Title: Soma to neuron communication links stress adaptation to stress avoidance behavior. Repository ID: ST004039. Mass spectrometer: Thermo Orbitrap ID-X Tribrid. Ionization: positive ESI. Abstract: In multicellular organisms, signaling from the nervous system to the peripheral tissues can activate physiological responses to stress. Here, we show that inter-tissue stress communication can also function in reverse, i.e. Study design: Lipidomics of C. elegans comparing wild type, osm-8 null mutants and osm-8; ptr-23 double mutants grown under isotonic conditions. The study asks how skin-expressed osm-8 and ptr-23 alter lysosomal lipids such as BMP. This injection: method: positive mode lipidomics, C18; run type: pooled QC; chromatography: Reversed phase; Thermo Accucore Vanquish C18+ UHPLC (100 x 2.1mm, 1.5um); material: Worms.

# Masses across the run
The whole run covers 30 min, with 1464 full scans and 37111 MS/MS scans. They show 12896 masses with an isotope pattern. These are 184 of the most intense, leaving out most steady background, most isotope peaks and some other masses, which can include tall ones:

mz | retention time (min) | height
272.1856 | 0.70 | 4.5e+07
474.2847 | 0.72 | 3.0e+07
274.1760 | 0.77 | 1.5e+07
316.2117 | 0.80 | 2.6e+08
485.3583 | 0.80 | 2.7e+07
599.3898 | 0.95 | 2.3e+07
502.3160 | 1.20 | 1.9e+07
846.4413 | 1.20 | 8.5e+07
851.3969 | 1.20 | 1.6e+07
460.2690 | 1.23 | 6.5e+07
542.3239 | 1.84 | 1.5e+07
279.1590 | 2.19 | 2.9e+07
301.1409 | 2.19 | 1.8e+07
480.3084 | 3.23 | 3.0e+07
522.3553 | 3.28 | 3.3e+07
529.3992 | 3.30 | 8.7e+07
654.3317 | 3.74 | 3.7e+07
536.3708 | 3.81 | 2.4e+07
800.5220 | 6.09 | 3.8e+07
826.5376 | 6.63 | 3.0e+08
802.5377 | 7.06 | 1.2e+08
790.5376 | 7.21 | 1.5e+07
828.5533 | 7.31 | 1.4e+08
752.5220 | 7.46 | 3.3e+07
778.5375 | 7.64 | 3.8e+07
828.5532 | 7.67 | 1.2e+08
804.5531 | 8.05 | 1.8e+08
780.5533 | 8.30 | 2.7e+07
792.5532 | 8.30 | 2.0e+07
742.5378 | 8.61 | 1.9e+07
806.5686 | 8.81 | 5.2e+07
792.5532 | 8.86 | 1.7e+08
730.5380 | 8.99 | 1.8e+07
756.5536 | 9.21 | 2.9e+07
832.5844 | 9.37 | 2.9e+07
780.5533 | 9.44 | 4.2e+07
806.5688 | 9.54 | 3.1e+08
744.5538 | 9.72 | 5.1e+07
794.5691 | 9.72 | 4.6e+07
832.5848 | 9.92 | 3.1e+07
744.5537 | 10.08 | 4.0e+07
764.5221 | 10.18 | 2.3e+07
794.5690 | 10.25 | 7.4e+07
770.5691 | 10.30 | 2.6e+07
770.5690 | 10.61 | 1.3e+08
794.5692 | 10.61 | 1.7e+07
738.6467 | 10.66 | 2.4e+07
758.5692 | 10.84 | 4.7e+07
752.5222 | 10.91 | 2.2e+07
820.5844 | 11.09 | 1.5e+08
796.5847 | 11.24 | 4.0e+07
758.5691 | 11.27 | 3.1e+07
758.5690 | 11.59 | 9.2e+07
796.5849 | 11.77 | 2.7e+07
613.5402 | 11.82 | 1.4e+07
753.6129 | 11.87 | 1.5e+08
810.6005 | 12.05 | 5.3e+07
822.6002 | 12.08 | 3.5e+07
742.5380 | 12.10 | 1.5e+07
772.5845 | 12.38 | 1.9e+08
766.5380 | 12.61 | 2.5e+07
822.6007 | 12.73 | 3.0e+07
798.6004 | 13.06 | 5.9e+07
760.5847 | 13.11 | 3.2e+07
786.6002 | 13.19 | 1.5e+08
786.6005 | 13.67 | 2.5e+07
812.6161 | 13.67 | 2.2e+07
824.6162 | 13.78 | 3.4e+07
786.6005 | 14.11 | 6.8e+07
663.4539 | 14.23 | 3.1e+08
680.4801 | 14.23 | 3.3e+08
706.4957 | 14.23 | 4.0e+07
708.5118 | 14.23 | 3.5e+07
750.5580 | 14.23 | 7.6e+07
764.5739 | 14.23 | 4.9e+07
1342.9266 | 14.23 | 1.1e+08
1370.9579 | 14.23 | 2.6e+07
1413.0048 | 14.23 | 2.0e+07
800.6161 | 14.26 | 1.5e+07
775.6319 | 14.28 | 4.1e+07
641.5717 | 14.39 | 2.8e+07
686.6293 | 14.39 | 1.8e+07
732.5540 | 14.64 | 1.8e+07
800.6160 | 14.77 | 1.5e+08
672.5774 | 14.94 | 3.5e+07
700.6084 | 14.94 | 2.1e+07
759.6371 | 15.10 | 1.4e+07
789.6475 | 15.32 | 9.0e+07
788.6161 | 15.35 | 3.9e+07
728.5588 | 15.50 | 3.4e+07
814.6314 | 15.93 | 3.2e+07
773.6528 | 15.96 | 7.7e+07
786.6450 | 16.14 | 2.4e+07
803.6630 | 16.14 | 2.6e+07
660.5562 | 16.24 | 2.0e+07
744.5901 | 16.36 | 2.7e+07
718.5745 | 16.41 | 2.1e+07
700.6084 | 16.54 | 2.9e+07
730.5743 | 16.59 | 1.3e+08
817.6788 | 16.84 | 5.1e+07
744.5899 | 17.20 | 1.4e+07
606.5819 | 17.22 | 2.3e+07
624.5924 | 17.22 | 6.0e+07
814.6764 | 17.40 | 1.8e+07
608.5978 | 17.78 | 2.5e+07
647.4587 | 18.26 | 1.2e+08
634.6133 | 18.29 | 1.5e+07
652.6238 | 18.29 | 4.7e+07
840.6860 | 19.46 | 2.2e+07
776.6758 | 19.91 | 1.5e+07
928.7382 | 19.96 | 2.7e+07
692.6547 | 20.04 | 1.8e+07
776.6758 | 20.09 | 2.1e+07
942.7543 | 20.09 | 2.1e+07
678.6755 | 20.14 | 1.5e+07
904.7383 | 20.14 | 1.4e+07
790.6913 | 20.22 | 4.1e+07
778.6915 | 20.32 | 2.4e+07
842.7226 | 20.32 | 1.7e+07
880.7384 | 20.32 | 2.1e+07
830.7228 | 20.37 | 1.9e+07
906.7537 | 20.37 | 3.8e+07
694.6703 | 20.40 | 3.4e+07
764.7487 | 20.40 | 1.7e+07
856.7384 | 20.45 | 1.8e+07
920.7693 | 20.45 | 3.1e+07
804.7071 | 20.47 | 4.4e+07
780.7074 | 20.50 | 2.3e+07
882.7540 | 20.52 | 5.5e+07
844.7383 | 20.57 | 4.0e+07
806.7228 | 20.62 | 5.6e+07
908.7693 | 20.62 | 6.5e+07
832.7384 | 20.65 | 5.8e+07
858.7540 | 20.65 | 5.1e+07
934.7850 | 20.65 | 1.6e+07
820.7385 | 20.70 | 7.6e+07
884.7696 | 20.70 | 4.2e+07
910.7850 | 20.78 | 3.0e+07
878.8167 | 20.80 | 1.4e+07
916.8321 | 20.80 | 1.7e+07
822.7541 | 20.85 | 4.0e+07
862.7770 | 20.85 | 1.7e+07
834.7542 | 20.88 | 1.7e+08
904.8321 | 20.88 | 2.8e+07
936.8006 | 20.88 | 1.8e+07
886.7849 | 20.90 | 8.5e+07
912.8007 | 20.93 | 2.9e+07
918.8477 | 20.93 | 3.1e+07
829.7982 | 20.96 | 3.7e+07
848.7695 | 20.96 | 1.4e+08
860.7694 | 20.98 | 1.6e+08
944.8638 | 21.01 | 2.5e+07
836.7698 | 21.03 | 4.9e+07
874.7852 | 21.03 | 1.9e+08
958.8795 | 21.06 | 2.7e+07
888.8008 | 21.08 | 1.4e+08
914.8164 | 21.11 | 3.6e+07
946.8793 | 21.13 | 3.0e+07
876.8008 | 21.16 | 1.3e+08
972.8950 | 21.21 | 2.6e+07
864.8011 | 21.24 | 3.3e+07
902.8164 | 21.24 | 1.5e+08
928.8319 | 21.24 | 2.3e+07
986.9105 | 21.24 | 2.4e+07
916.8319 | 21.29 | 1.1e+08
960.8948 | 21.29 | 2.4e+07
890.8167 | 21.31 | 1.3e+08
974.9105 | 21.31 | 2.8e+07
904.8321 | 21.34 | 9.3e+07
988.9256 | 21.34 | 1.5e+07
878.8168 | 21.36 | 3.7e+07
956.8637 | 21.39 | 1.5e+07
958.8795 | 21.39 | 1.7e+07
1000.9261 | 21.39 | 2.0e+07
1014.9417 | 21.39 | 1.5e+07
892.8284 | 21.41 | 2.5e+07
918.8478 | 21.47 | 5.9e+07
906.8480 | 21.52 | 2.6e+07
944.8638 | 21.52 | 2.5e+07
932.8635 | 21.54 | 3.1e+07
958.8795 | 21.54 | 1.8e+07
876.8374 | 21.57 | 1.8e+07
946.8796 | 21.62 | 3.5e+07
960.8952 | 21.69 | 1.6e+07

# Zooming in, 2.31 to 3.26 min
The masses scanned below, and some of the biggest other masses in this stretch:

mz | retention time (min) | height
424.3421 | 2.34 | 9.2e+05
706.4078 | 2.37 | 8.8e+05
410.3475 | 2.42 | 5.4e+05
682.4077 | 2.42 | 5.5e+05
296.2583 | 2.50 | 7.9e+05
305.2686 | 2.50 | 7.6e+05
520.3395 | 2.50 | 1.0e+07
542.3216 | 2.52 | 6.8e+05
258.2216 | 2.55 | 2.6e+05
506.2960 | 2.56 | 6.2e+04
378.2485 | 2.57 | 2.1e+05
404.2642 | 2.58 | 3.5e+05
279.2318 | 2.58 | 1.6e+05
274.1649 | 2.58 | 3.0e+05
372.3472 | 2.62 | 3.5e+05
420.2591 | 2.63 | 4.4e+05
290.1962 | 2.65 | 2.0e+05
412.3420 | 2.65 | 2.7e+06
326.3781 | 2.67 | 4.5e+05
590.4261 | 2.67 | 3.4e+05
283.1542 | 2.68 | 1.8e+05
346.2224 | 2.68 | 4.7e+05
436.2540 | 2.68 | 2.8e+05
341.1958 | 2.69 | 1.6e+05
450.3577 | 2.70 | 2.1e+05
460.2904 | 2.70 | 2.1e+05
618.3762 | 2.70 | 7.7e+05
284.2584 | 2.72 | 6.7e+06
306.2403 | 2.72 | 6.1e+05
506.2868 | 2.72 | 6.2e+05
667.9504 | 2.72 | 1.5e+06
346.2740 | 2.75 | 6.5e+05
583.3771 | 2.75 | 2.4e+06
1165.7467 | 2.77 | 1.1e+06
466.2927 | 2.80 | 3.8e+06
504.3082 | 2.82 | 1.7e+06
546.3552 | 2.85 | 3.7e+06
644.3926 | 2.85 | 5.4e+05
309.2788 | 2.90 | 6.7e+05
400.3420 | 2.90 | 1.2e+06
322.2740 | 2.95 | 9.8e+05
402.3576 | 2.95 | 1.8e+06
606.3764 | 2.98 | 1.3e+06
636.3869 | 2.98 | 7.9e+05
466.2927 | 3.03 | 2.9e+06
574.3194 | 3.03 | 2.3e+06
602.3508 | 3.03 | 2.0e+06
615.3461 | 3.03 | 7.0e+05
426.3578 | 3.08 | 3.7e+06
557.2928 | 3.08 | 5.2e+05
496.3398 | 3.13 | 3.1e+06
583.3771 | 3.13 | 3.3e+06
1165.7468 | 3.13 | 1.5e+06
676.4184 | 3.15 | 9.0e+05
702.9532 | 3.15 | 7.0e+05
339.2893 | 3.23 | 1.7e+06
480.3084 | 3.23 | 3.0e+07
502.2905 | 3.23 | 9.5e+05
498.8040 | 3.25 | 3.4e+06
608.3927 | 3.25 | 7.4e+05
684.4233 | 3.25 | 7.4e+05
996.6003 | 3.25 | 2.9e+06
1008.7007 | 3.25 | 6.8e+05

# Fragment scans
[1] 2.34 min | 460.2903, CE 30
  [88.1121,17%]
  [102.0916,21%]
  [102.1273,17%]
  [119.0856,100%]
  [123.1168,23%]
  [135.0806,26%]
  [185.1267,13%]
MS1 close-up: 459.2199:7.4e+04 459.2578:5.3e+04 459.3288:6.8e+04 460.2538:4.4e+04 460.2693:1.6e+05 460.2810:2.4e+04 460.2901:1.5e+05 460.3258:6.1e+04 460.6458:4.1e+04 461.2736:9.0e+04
Tentative formulas, best first: C23H42NO8+, score 0.90. If C23H42NO8+: assigned ions: 135.0806 C9H11O+, 123.1168 C9H15+, 119.0856 C9H11+. The spectrum may be mixed.

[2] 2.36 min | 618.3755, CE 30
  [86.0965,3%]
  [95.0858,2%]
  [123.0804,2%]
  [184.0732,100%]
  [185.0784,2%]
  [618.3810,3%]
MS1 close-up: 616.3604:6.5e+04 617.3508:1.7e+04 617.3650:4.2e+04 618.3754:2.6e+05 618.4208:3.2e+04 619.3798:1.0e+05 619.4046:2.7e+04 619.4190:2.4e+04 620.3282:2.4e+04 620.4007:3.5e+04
Best ion formula, uncertain: C31H57NO9P+.
Assigned peaks: m/z 618.3810 C31H57NO9P+ precursor; m/z 184.0732 C5H15NO4P+

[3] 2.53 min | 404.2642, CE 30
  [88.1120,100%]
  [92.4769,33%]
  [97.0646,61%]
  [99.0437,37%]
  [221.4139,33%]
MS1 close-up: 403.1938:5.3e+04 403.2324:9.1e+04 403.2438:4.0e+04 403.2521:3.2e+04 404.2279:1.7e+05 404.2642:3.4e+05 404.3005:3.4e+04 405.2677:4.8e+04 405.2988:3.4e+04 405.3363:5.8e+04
Best ion formula, uncertain: C20H38NO7+. A better scan would help confirm this.
Assigned peaks: m/z 99.0437 C5H7O2+; m/z 97.0646 C6H9O+; m/z 88.1120 C5H14N+

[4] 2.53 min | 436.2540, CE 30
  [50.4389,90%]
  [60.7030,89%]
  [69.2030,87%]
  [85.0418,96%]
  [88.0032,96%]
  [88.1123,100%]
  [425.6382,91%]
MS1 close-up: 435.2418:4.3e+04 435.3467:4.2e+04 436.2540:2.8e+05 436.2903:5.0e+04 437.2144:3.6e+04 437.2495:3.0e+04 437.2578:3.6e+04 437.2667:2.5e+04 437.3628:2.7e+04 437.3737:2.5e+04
Best ion formula, uncertain: C20H38NO9+. Another ion of the same compound would help confirm this. Much of the strong signal is not assigned to this ion.

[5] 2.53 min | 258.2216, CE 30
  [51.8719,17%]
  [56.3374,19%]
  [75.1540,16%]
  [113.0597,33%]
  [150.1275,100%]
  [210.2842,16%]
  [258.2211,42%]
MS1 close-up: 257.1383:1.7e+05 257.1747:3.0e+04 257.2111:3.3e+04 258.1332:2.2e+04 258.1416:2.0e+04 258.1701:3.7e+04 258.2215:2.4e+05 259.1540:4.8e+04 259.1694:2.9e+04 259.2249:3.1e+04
Best ion formula, uncertain: C18H28N+. A better scan would help confirm this.

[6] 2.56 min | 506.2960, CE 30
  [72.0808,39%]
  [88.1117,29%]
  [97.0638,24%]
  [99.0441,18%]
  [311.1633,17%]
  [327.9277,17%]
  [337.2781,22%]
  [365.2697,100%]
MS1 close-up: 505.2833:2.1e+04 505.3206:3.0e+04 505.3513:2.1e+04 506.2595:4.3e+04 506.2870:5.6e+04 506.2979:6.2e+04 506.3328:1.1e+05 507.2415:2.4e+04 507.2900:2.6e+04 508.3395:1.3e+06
Small ions: 99.0441 C5H7O2+, 88.1117 C5H14N+, 72.0808 C4H10N+. The spectrum may be mixed.

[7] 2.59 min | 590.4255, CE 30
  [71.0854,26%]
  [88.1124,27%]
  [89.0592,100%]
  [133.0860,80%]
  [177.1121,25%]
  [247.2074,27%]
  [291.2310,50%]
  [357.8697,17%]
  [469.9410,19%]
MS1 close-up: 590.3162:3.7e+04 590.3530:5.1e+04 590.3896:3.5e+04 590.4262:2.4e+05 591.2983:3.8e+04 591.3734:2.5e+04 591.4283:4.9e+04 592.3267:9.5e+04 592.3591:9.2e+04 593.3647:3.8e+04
The ion is C31H60NO9+. Class: Phenol ethers.
Assigned peaks: m/z 291.2310 C19H31O2+; m/z 71.0854 C5H11+

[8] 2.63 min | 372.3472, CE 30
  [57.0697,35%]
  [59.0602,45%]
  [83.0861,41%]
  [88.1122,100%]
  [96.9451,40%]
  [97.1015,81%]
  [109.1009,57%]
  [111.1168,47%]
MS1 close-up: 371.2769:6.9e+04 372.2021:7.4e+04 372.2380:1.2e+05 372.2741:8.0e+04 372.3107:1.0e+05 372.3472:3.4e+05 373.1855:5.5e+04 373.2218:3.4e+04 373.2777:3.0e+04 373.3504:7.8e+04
The ion is C22H46NO3+.
Assigned peaks: m/z 111.1168 C8H15+; m/z 109.1009 C8H13+; m/z 97.1015 C7H13+; m/z 88.1122 C5H14N+; m/z 83.0861 C6H11+; m/z 57.0697 C4H9+

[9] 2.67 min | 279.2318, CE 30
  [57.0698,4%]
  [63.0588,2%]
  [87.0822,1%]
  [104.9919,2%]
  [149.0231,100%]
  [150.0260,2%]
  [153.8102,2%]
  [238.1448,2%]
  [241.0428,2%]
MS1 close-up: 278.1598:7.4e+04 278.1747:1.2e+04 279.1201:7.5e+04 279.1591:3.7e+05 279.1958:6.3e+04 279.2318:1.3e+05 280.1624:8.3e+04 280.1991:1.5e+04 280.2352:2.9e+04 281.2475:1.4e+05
The ion is C18H31O2+. A better scan would help confirm this. Much of the strong signal is not assigned to this ion. The spectrum may be mixed.

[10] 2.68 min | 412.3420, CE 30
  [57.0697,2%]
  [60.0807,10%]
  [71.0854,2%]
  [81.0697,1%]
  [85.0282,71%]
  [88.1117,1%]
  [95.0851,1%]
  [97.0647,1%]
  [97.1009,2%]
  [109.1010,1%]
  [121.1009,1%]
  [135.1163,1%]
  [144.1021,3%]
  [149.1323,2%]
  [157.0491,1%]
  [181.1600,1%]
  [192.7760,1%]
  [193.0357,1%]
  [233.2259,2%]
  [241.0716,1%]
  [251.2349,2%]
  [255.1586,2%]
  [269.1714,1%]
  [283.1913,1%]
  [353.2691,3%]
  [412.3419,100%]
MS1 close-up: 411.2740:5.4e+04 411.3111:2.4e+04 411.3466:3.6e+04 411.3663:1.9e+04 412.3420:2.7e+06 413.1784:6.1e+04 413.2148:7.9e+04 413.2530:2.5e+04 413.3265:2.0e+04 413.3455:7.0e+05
Fragments are those of a acylcarnitine. Mass fits CAR 17:1, C24H45NO4, as [M+H]+. Double-bond position and branching are not determined.
Assigned peaks: m/z 412.3419 C24H46NO4+ precursor; m/z 144.1021 C7H14NO2+; m/z 85.0282 C4H5O2+; m/z 60.0807 C3H10N+

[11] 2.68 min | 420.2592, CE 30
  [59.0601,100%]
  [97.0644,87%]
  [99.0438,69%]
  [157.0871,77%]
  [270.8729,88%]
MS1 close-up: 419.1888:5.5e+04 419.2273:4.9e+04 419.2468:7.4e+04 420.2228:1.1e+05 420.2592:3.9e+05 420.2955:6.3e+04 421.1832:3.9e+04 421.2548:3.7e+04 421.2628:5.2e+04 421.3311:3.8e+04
Best ion formula, uncertain: C20H38NO8+. A better scan would help confirm this.

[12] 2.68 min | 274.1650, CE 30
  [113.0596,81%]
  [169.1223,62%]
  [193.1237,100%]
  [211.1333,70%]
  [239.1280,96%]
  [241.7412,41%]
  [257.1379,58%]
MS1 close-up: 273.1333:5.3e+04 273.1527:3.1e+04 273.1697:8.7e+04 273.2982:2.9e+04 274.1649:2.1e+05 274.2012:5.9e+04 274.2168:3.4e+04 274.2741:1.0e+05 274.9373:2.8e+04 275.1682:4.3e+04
Ion C13H24NO5+, likely [M+NH4]+ of C13H20O5; structure open. The spectrum may be mixed.
Assigned peaks: m/z 257.1379 C13H21O5+ (loss of NH3); m/z 239.1280 C13H19O4+ (loss of H2O + NH3); m/z 211.1333 C12H19O3+ (loss of CH5NO2); m/z 169.1223 C10H17O2+ (loss of C3H7NO3); m/z 113.0596 C6H9O2+ (loss of C7H15NO3)

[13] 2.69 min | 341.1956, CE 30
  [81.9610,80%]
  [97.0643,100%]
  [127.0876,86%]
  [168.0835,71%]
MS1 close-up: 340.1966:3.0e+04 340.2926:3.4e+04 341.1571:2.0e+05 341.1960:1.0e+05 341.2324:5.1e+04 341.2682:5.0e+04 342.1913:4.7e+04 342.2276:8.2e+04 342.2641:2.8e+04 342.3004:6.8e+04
Best ion formula, uncertain: C18H29O6+. A better scan would help confirm this. The spectrum may be mixed.

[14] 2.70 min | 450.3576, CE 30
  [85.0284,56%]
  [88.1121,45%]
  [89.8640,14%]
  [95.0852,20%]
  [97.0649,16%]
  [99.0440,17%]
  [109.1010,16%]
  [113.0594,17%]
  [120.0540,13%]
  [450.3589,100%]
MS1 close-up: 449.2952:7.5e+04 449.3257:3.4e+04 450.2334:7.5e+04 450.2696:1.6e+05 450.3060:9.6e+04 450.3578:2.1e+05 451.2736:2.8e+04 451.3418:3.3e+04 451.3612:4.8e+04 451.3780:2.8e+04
The ion is C27H48NO4+. Class: Fatty Acyls.
Assigned peaks: m/z 450.3589 C27H48NO4+ precursor; m/z 113.0594 C6H9O2+; m/z 109.1010 C8H13+; m/z 99.0440 C5H7O2+; m/z 97.0649 C6H9O+; m/z 95.0852 C7H11+; m/z 88.1121 C5H14N+; m/z 85.0284 C4H5O2+

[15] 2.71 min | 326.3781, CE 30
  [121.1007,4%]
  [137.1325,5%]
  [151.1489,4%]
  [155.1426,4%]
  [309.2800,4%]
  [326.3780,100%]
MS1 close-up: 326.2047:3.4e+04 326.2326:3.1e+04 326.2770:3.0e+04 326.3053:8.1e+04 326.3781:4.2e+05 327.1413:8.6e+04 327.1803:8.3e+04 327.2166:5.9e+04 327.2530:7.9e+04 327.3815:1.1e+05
Best ion formula, uncertain: C22H48N+. A better scan would help confirm this.

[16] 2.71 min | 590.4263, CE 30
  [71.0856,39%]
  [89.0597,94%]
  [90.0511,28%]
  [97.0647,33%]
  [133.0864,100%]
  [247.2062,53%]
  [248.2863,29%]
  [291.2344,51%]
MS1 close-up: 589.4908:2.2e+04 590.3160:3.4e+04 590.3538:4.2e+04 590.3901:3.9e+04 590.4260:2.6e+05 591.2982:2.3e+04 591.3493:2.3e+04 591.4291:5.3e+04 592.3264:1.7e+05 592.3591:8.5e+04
Ion C31H60NO9+, likely [M+NH4]+ of C31H56O9; structure open.
Structure candidates for C31H56O9 [M+NH4]+, most likely first: CCCCCCCCCc1ccc(OCCOCCOCCOCCOCCOCCOCCOCCO)cc1 0.45; CCCCCCCCCc1ccccc1OCCOCCOCCOCCOCCOCCOCCOCCO 0.04; other 0.51
Assigned peaks: m/z 247.2062 C17H27O+; m/z 97.0647 C6H9O+; m/z 71.0856 C5H11+

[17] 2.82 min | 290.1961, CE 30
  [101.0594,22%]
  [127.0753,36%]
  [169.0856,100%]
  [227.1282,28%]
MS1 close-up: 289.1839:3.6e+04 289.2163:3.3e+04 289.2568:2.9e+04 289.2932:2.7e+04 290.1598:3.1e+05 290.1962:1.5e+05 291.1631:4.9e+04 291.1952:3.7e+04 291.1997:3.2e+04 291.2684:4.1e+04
Ion C14H28NO5+, likely [M+NH4]+ of C14H24O5; structure open. Much of the strong signal is not assigned to this ion. The spectrum may be mixed.

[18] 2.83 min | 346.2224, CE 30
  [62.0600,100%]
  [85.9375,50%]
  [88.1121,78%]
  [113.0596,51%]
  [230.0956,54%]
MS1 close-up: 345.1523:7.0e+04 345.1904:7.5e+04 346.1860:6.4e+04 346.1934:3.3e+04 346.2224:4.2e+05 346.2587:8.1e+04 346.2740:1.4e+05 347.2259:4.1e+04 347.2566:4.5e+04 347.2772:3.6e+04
Best ion formula, uncertain: C17H32NO6+. A better scan would help confirm this.
Assigned peaks: m/z 113.0596 C6H9O2+; m/z 88.1121 C5H14N+; m/z 62.0600 C2H8NO+

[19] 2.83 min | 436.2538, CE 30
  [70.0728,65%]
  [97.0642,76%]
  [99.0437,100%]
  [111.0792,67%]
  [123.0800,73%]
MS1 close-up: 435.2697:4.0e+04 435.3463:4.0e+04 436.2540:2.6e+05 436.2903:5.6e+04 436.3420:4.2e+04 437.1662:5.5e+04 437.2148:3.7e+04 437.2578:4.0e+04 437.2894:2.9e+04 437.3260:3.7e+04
Best ion formula, uncertain: C20H38NO9+. This spectrum alone may not be enough to confirm it.
Assigned peaks: m/z 123.0800 C8H11O+; m/z 99.0437 C5H7O2+; m/z 97.0642 C6H9O+

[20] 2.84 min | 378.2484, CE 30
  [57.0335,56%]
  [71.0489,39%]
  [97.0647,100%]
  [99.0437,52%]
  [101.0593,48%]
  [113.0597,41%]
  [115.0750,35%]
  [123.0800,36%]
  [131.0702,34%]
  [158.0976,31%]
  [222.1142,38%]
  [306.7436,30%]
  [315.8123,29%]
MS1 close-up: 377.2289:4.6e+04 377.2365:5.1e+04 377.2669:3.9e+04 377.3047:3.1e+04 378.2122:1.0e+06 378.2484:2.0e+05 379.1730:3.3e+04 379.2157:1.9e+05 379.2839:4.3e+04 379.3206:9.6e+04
Ion C18H36NO7+, likely [M+NH4]+ of C18H32O7; structure open. The spectrum may be mixed.
Assigned peaks: m/z 131.0702 C6H11O3+; m/z 123.0800 C8H11O+; m/z 115.0750 C6H11O2+; m/z 113.0597 C6H9O2+; m/z 101.0593 C5H9O2+; m/z 99.0437 C5H7O2+; m/z 97.0647 C6H9O+; m/z 71.0489 C4H7O+; m/z 57.0335 C3H5O+

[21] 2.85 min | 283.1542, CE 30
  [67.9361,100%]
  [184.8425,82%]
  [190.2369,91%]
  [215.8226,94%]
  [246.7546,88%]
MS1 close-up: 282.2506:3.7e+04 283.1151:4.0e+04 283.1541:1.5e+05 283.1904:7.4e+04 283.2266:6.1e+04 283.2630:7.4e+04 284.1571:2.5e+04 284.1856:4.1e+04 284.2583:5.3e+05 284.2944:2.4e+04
Best ion formula, uncertain: C15H23O5+. A better scan would help confirm this. Much of the strong signal is not assigned to this ion. The spectrum may be mixed.

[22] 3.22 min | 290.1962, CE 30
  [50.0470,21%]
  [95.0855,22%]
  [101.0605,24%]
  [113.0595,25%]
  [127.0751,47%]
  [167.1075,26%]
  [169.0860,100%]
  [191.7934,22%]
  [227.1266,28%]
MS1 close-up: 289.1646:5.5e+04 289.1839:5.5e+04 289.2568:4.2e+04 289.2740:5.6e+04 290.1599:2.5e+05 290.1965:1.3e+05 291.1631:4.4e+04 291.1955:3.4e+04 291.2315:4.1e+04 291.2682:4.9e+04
Ion C14H28NO5+, likely [M+NH4]+ of C14H24O5; structure open. Much of the strong signal is not assigned to this ion. The spectrum may be mixed.

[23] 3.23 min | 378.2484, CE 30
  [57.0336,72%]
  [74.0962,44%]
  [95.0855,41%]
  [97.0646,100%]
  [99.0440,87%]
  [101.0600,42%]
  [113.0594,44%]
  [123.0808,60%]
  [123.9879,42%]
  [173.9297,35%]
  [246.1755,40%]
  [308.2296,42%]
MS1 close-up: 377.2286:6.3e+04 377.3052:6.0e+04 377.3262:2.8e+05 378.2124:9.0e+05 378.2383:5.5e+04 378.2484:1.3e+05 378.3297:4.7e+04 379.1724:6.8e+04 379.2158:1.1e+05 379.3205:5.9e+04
Best ion formula, uncertain: C18H36NO7+. The spectrum may be mixed.
Assigned peaks: m/z 123.0808 C8H11O+; m/z 113.0594 C6H9O2+; m/z 101.0600 C5H9O2+; m/z 99.0440 C5H7O2+; m/z 97.0646 C6H9O+; m/z 95.0855 C7H11+; m/z 57.0336 C3H5O+

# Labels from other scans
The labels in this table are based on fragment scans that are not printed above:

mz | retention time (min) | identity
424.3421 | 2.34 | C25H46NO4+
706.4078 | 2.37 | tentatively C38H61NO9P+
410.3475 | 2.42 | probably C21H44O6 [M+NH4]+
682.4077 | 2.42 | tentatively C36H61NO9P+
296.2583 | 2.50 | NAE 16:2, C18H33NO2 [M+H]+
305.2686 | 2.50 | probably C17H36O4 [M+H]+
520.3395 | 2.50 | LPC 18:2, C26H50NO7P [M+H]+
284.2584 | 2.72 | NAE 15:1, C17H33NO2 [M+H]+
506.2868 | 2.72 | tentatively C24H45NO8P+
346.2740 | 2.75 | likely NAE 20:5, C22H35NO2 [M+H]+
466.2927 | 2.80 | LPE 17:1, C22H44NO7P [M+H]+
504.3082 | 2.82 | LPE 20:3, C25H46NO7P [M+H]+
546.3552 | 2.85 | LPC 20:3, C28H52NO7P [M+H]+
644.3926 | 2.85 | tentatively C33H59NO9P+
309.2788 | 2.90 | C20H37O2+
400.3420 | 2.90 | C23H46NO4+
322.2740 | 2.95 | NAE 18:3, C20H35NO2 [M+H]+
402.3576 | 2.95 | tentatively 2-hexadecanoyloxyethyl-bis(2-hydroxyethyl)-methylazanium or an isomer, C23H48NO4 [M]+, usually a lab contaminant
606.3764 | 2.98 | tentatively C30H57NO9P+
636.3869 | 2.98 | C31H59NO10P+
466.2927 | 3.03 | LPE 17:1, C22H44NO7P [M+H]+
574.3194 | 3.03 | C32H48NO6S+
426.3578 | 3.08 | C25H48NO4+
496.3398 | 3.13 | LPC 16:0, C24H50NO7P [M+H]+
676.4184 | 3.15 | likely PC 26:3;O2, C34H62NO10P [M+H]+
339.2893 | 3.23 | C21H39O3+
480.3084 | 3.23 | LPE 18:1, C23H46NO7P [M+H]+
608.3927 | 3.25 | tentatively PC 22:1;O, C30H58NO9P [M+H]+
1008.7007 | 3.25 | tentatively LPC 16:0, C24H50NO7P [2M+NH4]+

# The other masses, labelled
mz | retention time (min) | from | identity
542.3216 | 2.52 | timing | probably [M+Na]+ of the molecule that gives 520.3395 (LPC 18:2)
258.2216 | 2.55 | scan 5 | tentatively C18H28N+
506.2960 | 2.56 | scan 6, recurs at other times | unlabelled (perhaps background, or a peak's tail)
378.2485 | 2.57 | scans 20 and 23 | probably C18H32O7 [M+NH4]+ (the spectrum may be mixed)
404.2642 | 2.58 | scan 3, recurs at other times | tentatively C20H38NO7+ (perhaps background, or a peak's tail)
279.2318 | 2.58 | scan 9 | probably C18H31O2+ (the spectrum may be mixed)
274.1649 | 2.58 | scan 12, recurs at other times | probably C13H20O5 [M+NH4]+ (the spectrum may be mixed) (perhaps background, or a peak's tail)
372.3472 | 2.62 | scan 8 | C22H46NO3+
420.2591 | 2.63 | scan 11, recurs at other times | tentatively C20H38NO8+ (perhaps background, or a peak's tail)
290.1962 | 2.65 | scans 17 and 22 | probably C14H24O5 [M+NH4]+ (the spectrum may be mixed)
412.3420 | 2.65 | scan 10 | CAR 17:1, C24H45NO4 [M+H]+
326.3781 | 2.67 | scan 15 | tentatively C22H48N+
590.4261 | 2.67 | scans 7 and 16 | probably C31H56O9 [M+NH4]+
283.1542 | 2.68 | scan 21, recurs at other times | tentatively C15H23O5+ (the spectrum may be mixed) (perhaps background, or a peak's tail)
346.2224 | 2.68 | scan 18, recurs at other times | tentatively C17H32NO6+ (perhaps background, or a peak's tail)
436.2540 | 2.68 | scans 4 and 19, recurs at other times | tentatively C20H38NO9+ (the spectrum may be mixed) (perhaps background, or a peak's tail)
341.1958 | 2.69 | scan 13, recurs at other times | tentatively C18H29O6+ (the spectrum may be mixed) (perhaps background, or a peak's tail)
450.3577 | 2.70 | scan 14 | C27H48NO4+
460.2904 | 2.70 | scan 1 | unlabelled
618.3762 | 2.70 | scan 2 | tentatively C31H57NO9P+
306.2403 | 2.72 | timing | probably [M+Na]+ of the molecule that gives 284.2584 (NAE 15:1)
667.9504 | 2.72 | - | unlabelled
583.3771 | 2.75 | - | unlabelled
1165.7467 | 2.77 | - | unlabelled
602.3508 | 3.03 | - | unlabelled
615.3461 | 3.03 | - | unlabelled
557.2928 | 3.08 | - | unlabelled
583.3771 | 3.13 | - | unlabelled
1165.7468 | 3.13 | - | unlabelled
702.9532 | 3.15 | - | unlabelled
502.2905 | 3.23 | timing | probably [M+Na]+ of the molecule that gives 480.3084 (LPE 18:1)
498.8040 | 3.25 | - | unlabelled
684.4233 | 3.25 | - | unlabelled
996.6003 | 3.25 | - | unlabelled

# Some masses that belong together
- At 2.50 min, 2 masses probably come from one molecule, LPC 18:2 (C26H50NO7P): 520.3395 [M+H]+ and 542.3216 [M+Na]+.
- At 2.72 min, 2 masses probably come from one molecule, NAE 15:1 (C17H33NO2): 284.2584 [M+H]+ and 306.2403 [M+Na]+.
- At 3.23 min, 2 masses probably come from one molecule, LPE 18:1 (C23H46NO7P): 480.3084 [M+H]+ and 502.2905 [M+Na]+.